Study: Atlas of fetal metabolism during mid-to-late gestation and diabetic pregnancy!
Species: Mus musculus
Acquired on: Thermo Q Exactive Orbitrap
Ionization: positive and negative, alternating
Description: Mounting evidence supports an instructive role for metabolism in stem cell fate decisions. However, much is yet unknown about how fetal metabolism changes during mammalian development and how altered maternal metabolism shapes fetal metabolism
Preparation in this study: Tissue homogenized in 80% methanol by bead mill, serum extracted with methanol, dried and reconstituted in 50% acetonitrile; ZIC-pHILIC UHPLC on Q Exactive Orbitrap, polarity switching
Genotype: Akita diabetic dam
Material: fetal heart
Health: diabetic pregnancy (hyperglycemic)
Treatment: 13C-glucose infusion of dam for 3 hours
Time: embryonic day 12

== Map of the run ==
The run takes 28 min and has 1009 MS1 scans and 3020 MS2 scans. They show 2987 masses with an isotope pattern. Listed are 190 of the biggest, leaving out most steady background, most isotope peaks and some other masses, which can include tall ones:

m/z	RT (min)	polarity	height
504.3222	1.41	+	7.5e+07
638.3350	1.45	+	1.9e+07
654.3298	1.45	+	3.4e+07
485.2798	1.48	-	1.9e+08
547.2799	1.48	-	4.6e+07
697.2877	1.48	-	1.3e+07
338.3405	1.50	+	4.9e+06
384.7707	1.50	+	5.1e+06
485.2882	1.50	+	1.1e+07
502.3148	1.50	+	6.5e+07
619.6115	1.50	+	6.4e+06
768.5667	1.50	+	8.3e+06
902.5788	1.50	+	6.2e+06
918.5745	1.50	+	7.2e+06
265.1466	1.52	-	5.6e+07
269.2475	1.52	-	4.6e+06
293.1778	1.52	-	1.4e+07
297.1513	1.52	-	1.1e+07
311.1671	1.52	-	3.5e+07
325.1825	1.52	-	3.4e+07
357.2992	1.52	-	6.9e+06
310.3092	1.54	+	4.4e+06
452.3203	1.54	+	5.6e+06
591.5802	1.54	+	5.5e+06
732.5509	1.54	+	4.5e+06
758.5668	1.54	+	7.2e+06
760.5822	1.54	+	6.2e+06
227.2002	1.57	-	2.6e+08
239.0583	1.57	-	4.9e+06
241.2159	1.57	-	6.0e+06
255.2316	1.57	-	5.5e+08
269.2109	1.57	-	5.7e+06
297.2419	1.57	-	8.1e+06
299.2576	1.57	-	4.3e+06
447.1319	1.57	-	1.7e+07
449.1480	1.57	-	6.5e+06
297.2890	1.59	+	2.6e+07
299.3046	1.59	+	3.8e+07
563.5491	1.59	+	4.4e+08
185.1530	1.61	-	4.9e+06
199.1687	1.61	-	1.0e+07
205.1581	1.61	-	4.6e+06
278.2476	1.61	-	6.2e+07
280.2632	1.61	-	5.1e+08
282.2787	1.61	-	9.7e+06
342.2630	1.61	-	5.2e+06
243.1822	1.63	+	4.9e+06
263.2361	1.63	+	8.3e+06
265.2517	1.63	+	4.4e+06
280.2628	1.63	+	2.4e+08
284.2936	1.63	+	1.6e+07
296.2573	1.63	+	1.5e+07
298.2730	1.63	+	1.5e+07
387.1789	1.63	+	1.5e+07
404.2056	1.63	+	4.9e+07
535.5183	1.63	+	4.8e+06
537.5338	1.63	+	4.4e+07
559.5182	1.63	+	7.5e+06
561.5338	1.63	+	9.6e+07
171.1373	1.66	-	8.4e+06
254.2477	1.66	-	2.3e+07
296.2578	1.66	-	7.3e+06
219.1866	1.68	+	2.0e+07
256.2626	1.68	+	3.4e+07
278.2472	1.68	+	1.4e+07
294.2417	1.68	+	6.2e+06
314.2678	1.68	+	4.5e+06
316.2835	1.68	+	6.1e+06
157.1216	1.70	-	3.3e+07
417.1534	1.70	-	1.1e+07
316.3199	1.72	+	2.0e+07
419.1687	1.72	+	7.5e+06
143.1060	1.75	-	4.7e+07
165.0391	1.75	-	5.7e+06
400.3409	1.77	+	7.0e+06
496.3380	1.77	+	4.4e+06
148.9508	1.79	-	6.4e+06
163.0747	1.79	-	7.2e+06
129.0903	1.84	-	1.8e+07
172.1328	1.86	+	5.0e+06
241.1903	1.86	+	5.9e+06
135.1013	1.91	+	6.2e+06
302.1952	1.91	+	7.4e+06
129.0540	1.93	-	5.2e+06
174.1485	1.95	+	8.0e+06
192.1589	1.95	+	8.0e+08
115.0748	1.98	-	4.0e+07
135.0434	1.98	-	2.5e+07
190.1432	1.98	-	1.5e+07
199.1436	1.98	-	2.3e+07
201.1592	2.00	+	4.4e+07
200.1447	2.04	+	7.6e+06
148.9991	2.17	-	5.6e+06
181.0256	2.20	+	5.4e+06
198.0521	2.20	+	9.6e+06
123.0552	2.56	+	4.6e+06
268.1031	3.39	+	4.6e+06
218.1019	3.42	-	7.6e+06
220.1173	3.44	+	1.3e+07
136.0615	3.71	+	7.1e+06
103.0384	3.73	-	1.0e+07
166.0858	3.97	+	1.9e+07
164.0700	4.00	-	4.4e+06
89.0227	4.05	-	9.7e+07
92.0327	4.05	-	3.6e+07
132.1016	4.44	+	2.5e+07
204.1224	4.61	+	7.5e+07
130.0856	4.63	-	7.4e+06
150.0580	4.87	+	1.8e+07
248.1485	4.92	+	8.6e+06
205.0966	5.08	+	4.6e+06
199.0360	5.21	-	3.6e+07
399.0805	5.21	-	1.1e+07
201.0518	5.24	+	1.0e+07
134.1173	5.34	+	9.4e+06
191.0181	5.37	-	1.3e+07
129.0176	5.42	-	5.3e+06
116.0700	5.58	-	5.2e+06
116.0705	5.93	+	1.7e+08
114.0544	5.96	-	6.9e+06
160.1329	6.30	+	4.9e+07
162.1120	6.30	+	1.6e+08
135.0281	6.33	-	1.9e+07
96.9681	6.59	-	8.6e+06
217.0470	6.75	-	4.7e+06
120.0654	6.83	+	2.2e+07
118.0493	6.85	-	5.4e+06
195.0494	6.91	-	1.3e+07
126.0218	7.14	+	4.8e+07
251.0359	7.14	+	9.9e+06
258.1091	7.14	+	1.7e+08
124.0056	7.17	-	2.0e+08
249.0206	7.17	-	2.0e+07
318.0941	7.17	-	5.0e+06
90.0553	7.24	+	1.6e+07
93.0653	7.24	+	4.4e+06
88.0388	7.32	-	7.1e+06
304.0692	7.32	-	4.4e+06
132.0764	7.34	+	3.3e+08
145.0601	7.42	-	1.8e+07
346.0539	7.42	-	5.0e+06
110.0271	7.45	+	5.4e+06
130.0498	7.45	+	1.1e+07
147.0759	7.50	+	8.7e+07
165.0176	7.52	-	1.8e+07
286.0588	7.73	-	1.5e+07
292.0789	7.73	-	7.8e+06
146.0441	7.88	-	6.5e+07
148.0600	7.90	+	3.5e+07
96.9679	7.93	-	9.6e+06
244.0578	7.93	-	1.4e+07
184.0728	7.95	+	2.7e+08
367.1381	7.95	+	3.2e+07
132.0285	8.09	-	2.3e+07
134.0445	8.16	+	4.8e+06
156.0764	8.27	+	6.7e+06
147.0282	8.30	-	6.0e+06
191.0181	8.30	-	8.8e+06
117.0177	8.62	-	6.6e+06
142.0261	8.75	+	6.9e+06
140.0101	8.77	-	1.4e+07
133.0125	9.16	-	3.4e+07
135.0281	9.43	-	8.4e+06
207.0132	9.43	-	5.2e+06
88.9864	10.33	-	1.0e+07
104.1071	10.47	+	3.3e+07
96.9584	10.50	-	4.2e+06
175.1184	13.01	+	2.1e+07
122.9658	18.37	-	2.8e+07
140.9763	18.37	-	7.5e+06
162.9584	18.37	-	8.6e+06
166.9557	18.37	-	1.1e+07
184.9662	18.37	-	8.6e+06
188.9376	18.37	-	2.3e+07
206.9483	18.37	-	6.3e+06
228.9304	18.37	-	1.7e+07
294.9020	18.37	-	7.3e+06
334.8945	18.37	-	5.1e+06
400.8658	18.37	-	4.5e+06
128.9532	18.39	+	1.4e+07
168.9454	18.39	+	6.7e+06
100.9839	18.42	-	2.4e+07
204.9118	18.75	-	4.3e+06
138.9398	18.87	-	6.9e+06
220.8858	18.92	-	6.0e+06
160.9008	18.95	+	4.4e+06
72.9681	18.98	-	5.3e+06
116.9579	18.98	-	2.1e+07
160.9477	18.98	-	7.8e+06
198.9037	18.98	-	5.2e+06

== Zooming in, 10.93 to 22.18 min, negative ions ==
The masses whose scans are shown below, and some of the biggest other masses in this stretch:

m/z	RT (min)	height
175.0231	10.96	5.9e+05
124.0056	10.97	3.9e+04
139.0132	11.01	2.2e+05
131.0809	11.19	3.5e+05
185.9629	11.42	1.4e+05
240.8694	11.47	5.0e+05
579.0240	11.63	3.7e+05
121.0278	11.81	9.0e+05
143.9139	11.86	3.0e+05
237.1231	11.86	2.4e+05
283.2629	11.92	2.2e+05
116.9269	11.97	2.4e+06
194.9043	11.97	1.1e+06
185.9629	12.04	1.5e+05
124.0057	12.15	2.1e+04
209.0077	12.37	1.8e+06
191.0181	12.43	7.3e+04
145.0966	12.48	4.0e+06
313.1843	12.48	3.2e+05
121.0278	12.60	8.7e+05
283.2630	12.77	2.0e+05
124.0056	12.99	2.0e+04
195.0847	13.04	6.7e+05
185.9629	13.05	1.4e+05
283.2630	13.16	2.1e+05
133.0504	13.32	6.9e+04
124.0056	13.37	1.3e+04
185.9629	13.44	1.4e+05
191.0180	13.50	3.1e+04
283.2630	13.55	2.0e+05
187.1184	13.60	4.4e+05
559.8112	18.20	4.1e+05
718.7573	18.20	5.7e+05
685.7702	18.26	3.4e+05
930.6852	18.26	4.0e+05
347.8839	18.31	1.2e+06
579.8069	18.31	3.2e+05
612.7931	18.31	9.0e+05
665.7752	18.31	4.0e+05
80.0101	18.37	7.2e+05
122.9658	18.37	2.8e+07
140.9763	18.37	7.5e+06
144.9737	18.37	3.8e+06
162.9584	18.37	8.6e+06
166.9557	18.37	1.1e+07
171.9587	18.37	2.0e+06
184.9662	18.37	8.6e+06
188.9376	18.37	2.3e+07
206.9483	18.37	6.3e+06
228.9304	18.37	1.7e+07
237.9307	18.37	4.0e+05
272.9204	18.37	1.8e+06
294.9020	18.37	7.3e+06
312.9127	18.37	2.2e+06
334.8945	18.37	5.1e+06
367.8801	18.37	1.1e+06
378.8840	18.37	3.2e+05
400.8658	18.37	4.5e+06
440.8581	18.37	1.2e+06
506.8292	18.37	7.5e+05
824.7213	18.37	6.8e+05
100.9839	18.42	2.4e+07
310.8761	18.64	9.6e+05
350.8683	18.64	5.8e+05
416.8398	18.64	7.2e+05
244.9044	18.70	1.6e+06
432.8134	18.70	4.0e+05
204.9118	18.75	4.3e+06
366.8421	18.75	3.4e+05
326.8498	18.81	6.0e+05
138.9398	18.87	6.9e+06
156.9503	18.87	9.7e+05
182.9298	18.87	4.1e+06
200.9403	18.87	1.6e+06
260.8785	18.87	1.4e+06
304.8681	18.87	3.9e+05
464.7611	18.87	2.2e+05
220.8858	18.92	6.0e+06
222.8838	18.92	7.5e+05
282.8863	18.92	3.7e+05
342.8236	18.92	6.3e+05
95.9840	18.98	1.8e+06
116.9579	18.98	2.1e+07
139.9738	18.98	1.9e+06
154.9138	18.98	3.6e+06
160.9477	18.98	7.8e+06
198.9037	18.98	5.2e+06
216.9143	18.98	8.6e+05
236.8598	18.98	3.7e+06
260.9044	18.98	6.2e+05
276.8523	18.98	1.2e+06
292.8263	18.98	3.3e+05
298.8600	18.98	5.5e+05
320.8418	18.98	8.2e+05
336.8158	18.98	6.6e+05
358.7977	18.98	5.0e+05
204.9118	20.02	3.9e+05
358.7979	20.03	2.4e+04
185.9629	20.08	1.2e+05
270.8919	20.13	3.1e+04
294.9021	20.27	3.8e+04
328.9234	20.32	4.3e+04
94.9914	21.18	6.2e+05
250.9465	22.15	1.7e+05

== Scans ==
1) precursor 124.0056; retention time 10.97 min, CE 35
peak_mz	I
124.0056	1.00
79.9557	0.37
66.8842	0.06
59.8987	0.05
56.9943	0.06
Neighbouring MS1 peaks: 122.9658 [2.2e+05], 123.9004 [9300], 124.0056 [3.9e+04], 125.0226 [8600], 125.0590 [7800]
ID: Reads as inorganic or metal-containing ion. (p = 0.80)

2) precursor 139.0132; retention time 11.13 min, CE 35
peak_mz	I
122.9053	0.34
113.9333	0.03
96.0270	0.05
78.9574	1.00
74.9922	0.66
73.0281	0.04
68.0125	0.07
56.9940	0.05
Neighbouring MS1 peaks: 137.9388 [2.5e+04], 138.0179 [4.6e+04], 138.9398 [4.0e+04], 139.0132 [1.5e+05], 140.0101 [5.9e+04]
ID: Reads as inorganic or metal-containing ion. This scan alone may not settle the call. (p = 0.78)

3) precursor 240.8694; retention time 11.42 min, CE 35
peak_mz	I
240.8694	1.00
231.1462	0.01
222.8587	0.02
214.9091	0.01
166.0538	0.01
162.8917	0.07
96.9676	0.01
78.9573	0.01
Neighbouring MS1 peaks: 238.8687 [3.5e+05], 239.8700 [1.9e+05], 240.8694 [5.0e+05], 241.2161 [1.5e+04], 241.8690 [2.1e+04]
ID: Reads as inorganic or metal-containing ion. (p = 0.80)

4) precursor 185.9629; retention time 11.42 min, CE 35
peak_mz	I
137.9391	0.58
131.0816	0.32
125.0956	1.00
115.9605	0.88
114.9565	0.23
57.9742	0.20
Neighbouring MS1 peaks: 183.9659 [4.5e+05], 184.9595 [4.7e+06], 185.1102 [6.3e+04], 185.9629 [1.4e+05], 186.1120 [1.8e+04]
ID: Reads as inorganic or metal-containing ion. (p = 0.80)

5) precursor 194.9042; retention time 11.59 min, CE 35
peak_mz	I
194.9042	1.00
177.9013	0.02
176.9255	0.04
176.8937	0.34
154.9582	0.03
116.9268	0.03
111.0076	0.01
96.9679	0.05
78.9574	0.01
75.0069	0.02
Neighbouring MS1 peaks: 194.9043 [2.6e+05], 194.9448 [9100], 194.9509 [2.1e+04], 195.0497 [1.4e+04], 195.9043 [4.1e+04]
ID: Reads as inorganic or metal-containing ion. (p = 0.80)

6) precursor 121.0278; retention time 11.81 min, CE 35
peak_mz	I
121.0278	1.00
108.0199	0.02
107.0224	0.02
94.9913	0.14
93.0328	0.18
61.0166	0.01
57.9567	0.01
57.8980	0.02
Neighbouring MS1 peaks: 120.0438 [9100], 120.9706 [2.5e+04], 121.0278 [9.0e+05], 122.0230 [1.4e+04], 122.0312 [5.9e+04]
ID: Precursor loses CO to 93.0328. Fragments with one fitting formula: 108.0199 C4H2N3O-.

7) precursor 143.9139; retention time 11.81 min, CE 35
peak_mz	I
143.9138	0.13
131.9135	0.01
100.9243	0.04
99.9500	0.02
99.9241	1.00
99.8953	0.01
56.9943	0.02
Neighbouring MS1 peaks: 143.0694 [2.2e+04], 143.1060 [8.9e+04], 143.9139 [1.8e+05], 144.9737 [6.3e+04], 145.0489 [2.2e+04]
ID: Reads as inorganic or metal-containing ion. (p = 0.80)

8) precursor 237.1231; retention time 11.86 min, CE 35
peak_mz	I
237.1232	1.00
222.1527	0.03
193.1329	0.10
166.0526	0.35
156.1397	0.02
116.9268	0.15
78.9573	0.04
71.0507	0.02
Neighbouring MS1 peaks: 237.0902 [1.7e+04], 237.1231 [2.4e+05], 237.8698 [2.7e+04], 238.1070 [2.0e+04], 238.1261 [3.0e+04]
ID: Fragments with one fitting formula: 156.1397 C9H18NO-, 71.0507 C4H7O-.

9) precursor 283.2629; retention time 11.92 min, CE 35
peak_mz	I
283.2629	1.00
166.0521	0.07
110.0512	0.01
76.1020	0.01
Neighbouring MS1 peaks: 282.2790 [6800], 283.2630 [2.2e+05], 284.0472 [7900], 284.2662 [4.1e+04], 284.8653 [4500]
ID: Ion formula probably C18H35O2-.

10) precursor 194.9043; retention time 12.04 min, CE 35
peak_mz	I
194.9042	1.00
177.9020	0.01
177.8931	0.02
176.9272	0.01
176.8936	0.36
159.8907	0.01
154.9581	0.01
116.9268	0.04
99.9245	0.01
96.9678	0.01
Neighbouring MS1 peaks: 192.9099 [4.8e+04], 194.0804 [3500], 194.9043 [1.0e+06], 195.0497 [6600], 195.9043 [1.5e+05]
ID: Reads as inorganic or metal-containing ion. (p = 0.80)

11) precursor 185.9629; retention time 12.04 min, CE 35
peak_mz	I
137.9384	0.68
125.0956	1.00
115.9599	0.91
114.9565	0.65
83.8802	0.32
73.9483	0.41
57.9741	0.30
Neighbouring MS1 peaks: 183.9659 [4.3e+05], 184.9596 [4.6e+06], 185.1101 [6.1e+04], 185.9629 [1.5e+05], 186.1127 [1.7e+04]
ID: Reads as inorganic or metal-containing ion. (p = 0.80)

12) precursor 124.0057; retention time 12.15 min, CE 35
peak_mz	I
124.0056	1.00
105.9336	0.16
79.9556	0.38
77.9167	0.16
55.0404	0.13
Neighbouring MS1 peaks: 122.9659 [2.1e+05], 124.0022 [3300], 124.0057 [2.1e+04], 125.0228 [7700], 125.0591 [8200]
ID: Reads as inorganic or metal-containing ion. (p = 0.65)

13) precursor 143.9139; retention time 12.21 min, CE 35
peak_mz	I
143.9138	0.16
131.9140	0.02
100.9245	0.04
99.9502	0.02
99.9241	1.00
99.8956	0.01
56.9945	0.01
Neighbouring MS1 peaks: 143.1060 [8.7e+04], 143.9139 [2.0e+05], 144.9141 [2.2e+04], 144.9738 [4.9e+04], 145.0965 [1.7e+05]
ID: Reads as inorganic or metal-containing ion. (p = 0.80)

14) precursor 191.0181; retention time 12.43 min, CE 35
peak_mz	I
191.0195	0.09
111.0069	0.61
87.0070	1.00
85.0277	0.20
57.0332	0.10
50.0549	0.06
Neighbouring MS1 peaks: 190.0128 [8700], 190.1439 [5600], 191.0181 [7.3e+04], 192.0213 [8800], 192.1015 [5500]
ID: The ion is C6H7O7-. Some main peaks are unassigned, so the spectrum may be mixed.

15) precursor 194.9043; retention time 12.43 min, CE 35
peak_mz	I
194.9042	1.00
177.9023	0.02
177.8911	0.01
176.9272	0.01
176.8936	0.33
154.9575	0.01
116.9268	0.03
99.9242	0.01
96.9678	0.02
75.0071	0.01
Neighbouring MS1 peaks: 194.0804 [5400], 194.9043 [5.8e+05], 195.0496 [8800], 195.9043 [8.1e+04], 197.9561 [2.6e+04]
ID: Reads as inorganic or metal-containing ion. (p = 0.80)

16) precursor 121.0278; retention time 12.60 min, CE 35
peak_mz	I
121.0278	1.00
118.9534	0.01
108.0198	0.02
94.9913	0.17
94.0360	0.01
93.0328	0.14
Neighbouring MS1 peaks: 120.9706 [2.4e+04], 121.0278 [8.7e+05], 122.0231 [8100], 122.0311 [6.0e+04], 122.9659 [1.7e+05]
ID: Precursor loses CO to 93.0328. Fragments with one fitting formula: 108.0198 C4H2N3O-.

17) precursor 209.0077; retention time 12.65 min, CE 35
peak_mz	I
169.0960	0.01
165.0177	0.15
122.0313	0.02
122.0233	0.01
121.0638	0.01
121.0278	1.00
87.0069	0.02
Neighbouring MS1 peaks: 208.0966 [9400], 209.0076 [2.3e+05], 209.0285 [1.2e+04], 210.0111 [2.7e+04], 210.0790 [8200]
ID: Ion formula probably C9H5O6-. This scan alone may not settle the call. Some main peaks are unassigned, so the spectrum may be mixed.

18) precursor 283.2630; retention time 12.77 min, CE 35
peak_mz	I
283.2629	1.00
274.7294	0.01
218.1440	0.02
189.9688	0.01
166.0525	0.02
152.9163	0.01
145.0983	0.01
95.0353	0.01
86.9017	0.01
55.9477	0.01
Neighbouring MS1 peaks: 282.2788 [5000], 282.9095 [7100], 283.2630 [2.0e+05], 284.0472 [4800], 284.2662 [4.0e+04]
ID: Ion formula probably C18H35O2-.

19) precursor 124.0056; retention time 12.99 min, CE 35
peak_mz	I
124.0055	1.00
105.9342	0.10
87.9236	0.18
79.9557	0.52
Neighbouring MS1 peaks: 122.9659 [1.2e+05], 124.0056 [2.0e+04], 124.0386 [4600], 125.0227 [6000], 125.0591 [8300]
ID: Reads as inorganic or metal-containing ion. This scan alone may not settle the call. (p = 0.78)

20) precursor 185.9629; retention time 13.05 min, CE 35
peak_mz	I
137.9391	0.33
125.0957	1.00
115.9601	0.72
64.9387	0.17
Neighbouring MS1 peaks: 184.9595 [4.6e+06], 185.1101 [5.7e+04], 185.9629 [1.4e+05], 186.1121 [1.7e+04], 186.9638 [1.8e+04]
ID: Reads as inorganic or metal-containing ion. This scan alone may not settle the call. (p = 0.78)

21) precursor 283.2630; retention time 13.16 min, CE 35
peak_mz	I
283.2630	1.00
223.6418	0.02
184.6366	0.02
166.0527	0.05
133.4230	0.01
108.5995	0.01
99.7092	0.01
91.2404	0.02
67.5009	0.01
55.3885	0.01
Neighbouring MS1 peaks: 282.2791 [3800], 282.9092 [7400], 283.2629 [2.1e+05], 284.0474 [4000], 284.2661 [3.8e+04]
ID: The ion is C18H35O2-. This scan alone may not settle the call.

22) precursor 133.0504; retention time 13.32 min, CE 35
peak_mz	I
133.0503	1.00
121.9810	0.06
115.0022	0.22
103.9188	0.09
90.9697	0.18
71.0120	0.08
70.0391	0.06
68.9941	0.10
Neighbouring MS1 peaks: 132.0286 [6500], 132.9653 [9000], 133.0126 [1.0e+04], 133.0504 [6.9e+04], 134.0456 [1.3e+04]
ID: Ion formula probably C5H9O4-. This scan alone may not settle the call.

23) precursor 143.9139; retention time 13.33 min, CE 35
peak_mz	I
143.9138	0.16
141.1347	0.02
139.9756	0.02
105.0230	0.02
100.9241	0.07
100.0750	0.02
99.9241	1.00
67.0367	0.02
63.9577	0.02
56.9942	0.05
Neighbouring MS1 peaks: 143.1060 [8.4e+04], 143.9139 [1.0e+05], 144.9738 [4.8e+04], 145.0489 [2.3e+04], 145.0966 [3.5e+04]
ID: Reads as inorganic or metal-containing ion. This scan alone may not settle the call. (p = 0.78)

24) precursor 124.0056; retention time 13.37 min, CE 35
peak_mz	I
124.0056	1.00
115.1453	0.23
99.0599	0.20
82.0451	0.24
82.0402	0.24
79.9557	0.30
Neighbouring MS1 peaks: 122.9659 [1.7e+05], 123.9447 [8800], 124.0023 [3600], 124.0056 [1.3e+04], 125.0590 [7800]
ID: Reads as inorganic or metal-containing ion. This scan alone may not settle the call. (p = 0.78) The spectrum may be mixed.

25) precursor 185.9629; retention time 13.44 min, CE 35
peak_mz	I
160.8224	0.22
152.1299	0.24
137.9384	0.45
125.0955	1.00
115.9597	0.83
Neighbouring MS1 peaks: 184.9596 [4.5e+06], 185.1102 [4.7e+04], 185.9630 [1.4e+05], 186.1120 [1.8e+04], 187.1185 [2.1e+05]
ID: Reads as inorganic or metal-containing ion. This scan alone may not settle the call. (p = 0.78)

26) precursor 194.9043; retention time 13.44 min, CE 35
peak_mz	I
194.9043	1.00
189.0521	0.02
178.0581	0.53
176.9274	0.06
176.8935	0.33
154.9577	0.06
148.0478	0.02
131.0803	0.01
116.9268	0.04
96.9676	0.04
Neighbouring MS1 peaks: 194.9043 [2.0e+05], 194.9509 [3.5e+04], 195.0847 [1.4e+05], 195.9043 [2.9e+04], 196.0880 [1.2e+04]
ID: Reads as inorganic or metal-containing ion. (p = 0.80)

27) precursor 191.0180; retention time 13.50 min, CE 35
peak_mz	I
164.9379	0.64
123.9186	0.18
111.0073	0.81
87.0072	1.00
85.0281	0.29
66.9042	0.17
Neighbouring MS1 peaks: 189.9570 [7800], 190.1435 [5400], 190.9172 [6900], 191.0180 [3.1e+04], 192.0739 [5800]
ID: The ion is C6H7O7-. This scan alone may not settle the call. Some main peaks are unassigned, so the spectrum may be mixed.

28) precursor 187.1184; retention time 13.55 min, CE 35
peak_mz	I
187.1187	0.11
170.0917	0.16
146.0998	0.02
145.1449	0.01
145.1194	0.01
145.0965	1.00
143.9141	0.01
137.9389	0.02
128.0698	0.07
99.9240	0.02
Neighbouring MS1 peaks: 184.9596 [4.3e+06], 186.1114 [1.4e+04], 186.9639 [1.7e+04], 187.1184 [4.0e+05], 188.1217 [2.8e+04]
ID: [M-H]- of C7H16N4O2; best candidate, uncertain: Homoarginine, N=C(N)NCCCCC(N)C(=O)O. Some main peaks are unassigned, so the spectrum may be mixed.

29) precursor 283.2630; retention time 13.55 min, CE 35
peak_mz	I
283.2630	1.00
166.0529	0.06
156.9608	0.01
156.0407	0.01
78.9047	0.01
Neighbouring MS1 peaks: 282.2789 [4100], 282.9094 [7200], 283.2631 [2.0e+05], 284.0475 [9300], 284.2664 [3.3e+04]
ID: Ion formula probably C18H35O2-.

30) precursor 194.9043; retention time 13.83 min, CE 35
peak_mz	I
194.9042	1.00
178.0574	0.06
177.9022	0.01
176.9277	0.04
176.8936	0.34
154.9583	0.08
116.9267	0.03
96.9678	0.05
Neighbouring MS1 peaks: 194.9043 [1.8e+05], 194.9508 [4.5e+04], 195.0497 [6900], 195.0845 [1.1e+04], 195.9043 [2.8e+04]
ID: Reads as inorganic or metal-containing ion. (p = 0.80)

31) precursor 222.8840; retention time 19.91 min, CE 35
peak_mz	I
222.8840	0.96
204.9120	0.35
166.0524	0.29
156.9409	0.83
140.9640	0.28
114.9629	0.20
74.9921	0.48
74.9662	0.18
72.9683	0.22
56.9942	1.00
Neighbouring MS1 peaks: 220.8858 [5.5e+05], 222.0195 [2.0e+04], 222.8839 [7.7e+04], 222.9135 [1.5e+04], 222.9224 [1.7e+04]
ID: Reads as inorganic or metal-containing ion. (p = 0.80)

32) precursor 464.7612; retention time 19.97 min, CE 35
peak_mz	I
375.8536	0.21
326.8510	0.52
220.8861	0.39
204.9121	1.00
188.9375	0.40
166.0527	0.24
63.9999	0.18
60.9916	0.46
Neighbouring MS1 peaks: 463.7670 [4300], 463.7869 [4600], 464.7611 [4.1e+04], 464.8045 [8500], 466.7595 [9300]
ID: Reads as inorganic or metal-containing ion. (p = 0.80)

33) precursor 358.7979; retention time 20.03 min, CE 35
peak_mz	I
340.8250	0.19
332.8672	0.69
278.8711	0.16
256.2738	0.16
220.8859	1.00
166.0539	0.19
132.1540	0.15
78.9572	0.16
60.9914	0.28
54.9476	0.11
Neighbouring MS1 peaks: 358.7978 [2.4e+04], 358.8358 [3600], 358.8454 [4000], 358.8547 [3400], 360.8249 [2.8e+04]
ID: Reads as inorganic or metal-containing ion. (p = 0.65)

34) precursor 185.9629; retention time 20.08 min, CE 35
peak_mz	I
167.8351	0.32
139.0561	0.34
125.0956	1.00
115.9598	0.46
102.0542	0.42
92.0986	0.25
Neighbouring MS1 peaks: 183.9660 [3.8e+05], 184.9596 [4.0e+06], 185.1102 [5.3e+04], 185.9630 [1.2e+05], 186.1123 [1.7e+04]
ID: Reads as inorganic or metal-containing ion. This scan alone may not settle the call. (p = 0.78)

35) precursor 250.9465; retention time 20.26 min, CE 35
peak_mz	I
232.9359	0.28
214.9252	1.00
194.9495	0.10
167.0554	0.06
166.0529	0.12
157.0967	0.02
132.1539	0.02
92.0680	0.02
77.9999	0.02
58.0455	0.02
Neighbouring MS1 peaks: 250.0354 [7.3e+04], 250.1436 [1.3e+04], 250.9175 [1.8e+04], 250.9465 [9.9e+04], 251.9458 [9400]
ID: Reads as inorganic or metal-containing ion. (p = 0.80)

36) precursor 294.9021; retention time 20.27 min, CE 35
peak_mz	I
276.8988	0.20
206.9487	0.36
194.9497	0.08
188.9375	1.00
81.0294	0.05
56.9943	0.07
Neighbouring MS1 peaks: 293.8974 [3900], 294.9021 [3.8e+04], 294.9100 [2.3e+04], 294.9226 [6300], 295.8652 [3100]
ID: Reads as inorganic or metal-containing ion. (p = 0.80)

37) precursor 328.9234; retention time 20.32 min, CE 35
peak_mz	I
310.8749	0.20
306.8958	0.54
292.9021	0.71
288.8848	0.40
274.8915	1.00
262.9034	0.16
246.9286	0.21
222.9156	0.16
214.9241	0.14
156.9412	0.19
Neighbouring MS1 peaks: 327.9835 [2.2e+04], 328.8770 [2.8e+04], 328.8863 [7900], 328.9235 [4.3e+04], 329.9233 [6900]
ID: Reads as inorganic or metal-containing ion. (p = 0.80)

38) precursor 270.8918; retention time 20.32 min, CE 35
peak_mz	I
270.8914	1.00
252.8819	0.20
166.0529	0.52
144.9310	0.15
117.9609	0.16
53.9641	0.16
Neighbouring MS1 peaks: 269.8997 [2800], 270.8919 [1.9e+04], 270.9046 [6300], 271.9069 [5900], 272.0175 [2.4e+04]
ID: Reads as inorganic or metal-containing ion. (p = 0.65)

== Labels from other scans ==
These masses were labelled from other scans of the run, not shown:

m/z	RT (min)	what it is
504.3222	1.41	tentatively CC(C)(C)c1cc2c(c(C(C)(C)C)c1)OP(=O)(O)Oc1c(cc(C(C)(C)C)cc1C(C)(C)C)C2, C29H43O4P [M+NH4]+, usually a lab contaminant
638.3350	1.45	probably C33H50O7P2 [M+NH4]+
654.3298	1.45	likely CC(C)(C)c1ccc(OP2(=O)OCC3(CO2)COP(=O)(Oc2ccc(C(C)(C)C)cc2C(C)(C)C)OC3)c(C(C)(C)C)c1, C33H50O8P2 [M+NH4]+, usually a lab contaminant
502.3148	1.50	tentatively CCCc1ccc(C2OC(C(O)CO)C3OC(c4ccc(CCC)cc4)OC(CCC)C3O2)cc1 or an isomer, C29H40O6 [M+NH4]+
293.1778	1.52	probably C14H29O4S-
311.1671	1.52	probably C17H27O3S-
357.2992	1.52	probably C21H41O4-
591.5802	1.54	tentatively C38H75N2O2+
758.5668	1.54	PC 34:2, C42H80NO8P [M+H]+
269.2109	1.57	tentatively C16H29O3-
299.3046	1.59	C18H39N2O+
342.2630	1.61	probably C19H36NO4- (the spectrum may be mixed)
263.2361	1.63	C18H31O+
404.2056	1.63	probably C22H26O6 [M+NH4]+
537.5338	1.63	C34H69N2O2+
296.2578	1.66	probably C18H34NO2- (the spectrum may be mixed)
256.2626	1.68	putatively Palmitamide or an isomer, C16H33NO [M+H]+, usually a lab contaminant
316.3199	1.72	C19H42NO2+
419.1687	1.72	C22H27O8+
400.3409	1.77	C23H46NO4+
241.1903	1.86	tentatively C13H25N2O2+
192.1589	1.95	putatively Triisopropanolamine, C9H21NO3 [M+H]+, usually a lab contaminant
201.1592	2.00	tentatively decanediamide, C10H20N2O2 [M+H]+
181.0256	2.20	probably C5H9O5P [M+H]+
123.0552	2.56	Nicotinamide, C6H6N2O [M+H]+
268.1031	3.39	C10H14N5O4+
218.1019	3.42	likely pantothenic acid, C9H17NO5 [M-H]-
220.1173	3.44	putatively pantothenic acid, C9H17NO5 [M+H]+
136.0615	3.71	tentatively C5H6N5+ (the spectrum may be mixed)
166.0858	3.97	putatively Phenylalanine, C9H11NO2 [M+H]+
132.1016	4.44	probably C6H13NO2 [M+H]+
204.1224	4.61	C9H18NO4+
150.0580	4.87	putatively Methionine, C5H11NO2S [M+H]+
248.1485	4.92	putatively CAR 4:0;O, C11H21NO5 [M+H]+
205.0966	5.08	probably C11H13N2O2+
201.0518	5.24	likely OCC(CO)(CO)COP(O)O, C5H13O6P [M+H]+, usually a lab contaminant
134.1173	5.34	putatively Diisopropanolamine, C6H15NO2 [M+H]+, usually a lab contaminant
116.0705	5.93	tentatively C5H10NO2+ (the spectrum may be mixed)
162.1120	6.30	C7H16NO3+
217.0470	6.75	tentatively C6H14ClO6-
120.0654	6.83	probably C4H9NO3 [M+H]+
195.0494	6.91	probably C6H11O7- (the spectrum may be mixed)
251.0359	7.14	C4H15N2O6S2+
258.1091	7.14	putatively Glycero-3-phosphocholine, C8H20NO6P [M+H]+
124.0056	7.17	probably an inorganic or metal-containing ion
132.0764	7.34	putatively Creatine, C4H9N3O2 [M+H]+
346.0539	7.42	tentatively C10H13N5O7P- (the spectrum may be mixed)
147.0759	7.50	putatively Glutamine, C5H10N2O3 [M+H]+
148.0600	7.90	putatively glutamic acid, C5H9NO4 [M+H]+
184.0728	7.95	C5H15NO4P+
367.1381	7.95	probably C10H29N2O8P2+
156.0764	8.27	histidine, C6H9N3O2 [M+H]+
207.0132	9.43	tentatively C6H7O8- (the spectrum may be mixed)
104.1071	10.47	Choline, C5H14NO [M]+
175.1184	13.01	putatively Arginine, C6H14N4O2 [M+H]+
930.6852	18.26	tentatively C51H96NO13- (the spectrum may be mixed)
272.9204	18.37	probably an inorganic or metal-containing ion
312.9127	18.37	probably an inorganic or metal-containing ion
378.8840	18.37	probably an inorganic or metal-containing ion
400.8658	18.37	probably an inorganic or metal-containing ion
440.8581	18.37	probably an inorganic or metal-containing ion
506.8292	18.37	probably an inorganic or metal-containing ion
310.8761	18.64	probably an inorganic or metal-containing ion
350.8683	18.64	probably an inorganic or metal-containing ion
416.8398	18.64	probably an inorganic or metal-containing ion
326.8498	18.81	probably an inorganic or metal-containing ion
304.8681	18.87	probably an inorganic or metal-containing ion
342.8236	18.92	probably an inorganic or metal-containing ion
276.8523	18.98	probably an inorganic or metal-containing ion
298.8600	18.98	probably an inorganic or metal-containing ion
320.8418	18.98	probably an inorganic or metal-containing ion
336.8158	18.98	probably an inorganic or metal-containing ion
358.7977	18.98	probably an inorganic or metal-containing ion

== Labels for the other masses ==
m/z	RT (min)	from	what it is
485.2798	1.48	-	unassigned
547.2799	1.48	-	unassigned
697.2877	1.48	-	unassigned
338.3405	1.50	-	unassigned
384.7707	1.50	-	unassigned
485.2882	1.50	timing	probably [M+H]+ of the molecule that gives 502.3148 (C29H40O6)
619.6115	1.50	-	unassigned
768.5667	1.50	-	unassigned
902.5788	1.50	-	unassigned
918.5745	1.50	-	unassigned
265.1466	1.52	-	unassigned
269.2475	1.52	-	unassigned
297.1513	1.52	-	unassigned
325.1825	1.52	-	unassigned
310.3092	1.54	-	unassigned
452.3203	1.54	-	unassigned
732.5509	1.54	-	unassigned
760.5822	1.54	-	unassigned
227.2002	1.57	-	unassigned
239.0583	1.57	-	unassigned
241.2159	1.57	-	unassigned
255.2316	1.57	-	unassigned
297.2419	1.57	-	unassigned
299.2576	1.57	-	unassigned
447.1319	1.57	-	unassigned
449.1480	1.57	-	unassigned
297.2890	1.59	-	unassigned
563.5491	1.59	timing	probably [2M+H]+ of the molecule that gives 299.3046 (C18H35NO)
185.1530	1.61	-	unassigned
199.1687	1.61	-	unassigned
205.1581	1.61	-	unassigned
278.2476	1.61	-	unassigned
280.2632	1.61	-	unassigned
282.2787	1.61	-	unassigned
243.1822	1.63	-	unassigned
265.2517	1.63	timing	probably [M+H-NH3]+ of the molecule that gives 299.3046 (C18H35NO)
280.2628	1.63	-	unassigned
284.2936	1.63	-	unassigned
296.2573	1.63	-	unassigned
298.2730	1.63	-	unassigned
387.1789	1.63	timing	probably [M+H]+ of the molecule that gives 404.2056 (C22H26O6)
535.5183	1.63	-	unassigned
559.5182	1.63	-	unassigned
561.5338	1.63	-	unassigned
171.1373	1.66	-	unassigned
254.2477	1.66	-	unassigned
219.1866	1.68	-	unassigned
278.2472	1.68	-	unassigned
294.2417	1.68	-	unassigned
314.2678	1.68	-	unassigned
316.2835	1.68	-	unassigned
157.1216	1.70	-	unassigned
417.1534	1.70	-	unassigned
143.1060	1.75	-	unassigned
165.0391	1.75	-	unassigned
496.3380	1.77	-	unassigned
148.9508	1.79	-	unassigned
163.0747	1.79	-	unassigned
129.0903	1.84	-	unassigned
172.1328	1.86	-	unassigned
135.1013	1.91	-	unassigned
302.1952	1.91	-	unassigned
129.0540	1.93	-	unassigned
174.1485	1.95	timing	probably [M+H-H2O]+ of the molecule that gives 192.1589 (putatively Triisopropanolamine), usually a lab contaminant
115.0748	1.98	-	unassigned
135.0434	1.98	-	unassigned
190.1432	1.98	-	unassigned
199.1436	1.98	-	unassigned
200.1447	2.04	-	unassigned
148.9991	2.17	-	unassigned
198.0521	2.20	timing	probably [M+NH4]+ of the molecule that gives 181.0256 (C5H9O5P)
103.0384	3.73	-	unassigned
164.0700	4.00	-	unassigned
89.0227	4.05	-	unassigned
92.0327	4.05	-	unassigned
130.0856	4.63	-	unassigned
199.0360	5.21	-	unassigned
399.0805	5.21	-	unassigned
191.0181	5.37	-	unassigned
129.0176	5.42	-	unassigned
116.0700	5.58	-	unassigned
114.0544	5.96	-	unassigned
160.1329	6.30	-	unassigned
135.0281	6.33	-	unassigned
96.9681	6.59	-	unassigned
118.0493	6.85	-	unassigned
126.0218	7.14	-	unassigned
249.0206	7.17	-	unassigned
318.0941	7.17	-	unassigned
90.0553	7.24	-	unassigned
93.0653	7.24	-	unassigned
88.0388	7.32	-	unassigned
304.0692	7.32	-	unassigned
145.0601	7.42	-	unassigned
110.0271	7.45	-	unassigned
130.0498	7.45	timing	probably [M+H-NH3]+ of the molecule that gives 147.0759 (putatively Glutamine)
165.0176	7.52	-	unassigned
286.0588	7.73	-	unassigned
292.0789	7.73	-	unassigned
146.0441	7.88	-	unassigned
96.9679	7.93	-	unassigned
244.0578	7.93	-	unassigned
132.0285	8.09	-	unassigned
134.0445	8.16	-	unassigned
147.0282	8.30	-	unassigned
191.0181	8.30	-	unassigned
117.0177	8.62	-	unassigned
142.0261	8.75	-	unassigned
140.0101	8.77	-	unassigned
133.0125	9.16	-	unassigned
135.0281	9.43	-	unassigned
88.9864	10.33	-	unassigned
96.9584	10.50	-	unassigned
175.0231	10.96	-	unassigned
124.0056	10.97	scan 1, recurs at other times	probably an inorganic or metal-containing ion (perhaps background, or a peak's tail)
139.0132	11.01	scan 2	probably an inorganic or metal-containing ion
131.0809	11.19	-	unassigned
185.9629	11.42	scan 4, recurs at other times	probably an inorganic or metal-containing ion (perhaps background, or a peak's tail)
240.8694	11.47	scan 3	probably an inorganic or metal-containing ion
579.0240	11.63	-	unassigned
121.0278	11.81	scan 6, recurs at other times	unassigned (perhaps background, or a peak's tail)
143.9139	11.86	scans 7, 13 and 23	probably an inorganic or metal-containing ion
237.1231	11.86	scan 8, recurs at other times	unassigned (perhaps background, or a peak's tail)
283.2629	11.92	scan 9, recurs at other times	tentatively C18H35O2- (perhaps background, or a peak's tail)
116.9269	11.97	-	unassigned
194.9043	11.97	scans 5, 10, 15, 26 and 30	probably an inorganic or metal-containing ion
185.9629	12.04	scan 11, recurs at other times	probably an inorganic or metal-containing ion (perhaps background, or a peak's tail)
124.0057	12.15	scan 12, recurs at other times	probably an inorganic or metal-containing ion (perhaps background, or a peak's tail)
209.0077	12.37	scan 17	tentatively C9H5O6- (the spectrum may be mixed)
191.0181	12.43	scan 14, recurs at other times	probably C6H7O7- (the spectrum may be mixed) (perhaps background, or a peak's tail)
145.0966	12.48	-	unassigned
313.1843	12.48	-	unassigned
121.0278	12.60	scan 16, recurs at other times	unassigned (perhaps background, or a peak's tail)
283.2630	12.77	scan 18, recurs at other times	tentatively C18H35O2- (perhaps background, or a peak's tail)
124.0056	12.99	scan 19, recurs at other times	probably an inorganic or metal-containing ion (perhaps background, or a peak's tail)
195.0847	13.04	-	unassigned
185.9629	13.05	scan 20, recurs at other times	probably an inorganic or metal-containing ion (perhaps background, or a peak's tail)
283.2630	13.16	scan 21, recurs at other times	probably C18H35O2- (perhaps background, or a peak's tail)
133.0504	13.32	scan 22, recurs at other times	tentatively C5H9O4- (perhaps background, or a peak's tail)
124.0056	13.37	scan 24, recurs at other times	probably an inorganic or metal-containing ion (perhaps background, or a peak's tail)
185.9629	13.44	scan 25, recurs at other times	probably an inorganic or metal-containing ion (perhaps background, or a peak's tail)
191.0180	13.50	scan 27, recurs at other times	probably C6H7O7- (the spectrum may be mixed) (perhaps background, or a peak's tail)
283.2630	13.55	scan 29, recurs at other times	tentatively C18H35O2- (perhaps background, or a peak's tail)
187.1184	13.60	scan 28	tentatively Homoarginine, C7H16N4O2 [M-H]- (the spectrum may be mixed)
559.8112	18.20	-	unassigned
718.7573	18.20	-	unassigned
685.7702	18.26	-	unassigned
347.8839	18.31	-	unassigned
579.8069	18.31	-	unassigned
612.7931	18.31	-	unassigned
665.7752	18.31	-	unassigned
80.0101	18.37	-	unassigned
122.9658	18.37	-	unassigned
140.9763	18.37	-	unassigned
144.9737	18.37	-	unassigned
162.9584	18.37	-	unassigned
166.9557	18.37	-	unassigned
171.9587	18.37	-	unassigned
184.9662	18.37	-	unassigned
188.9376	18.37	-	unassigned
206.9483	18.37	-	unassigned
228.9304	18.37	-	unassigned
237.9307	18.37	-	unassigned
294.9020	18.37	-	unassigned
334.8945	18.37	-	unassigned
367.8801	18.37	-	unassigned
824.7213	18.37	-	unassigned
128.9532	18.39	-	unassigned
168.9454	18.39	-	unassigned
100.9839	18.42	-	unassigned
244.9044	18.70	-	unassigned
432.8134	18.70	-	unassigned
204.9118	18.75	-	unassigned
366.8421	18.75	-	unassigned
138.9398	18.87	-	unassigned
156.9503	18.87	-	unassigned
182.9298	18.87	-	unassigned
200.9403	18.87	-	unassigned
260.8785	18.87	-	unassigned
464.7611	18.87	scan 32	probably an inorganic or metal-containing ion
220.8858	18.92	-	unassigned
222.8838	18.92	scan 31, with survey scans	probably an isotope peak of 220.8858
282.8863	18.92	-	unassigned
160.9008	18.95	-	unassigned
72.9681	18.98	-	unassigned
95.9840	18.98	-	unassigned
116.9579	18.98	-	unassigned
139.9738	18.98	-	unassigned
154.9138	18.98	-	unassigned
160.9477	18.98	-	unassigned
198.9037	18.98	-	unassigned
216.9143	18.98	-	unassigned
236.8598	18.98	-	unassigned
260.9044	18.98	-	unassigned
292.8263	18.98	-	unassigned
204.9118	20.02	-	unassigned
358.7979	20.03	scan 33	probably an inorganic or metal-containing ion
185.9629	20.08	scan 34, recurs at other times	probably an inorganic or metal-containing ion (perhaps background, or a peak's tail)
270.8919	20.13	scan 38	probably an inorganic or metal-containing ion
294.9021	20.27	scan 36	probably an inorganic or metal-containing ion
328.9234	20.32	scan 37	probably an inorganic or metal-containing ion
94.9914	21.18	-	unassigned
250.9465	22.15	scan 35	probably an inorganic or metal-containing ion

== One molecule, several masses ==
- At 1.50 min, 2 masses probably come from one molecule, tentatively CCCc1ccc(C2OC(C(O)CO)C3OC(c4ccc(CCC)cc4)OC(CCC)C3O2)cc1 or an isomer (C29H40O6): 502.3148 [M+NH4]+ and 485.2882 [M+H]+.
- At 1.59 min, 3 masses probably come from one molecule, C18H35NO: 299.3046 [M+NH4]+, 563.5491 [2M+H]+ and 265.2517 [M+H-NH3]+.
- At 1.63 min, 2 masses probably come from one molecule, C22H26O6: 404.2056 [M+NH4]+ and 387.1789 [M+H]+.
- At 1.95 min, 2 masses probably come from one molecule, putatively Triisopropanolamine (C9H21NO3), usually a lab contaminant: 192.1589 [M+H]+ and 174.1485 [M+H-H2O]+.
- At 2.20 min, 2 masses probably come from one molecule, C5H9O5P: 181.0256 [M+H]+ and 198.0521 [M+NH4]+.
- At 7.50 min, 2 masses probably come from one molecule, putatively Glutamine (C5H10N2O3): 147.0759 [M+H]+ and 130.0498 [M+H-NH3]+.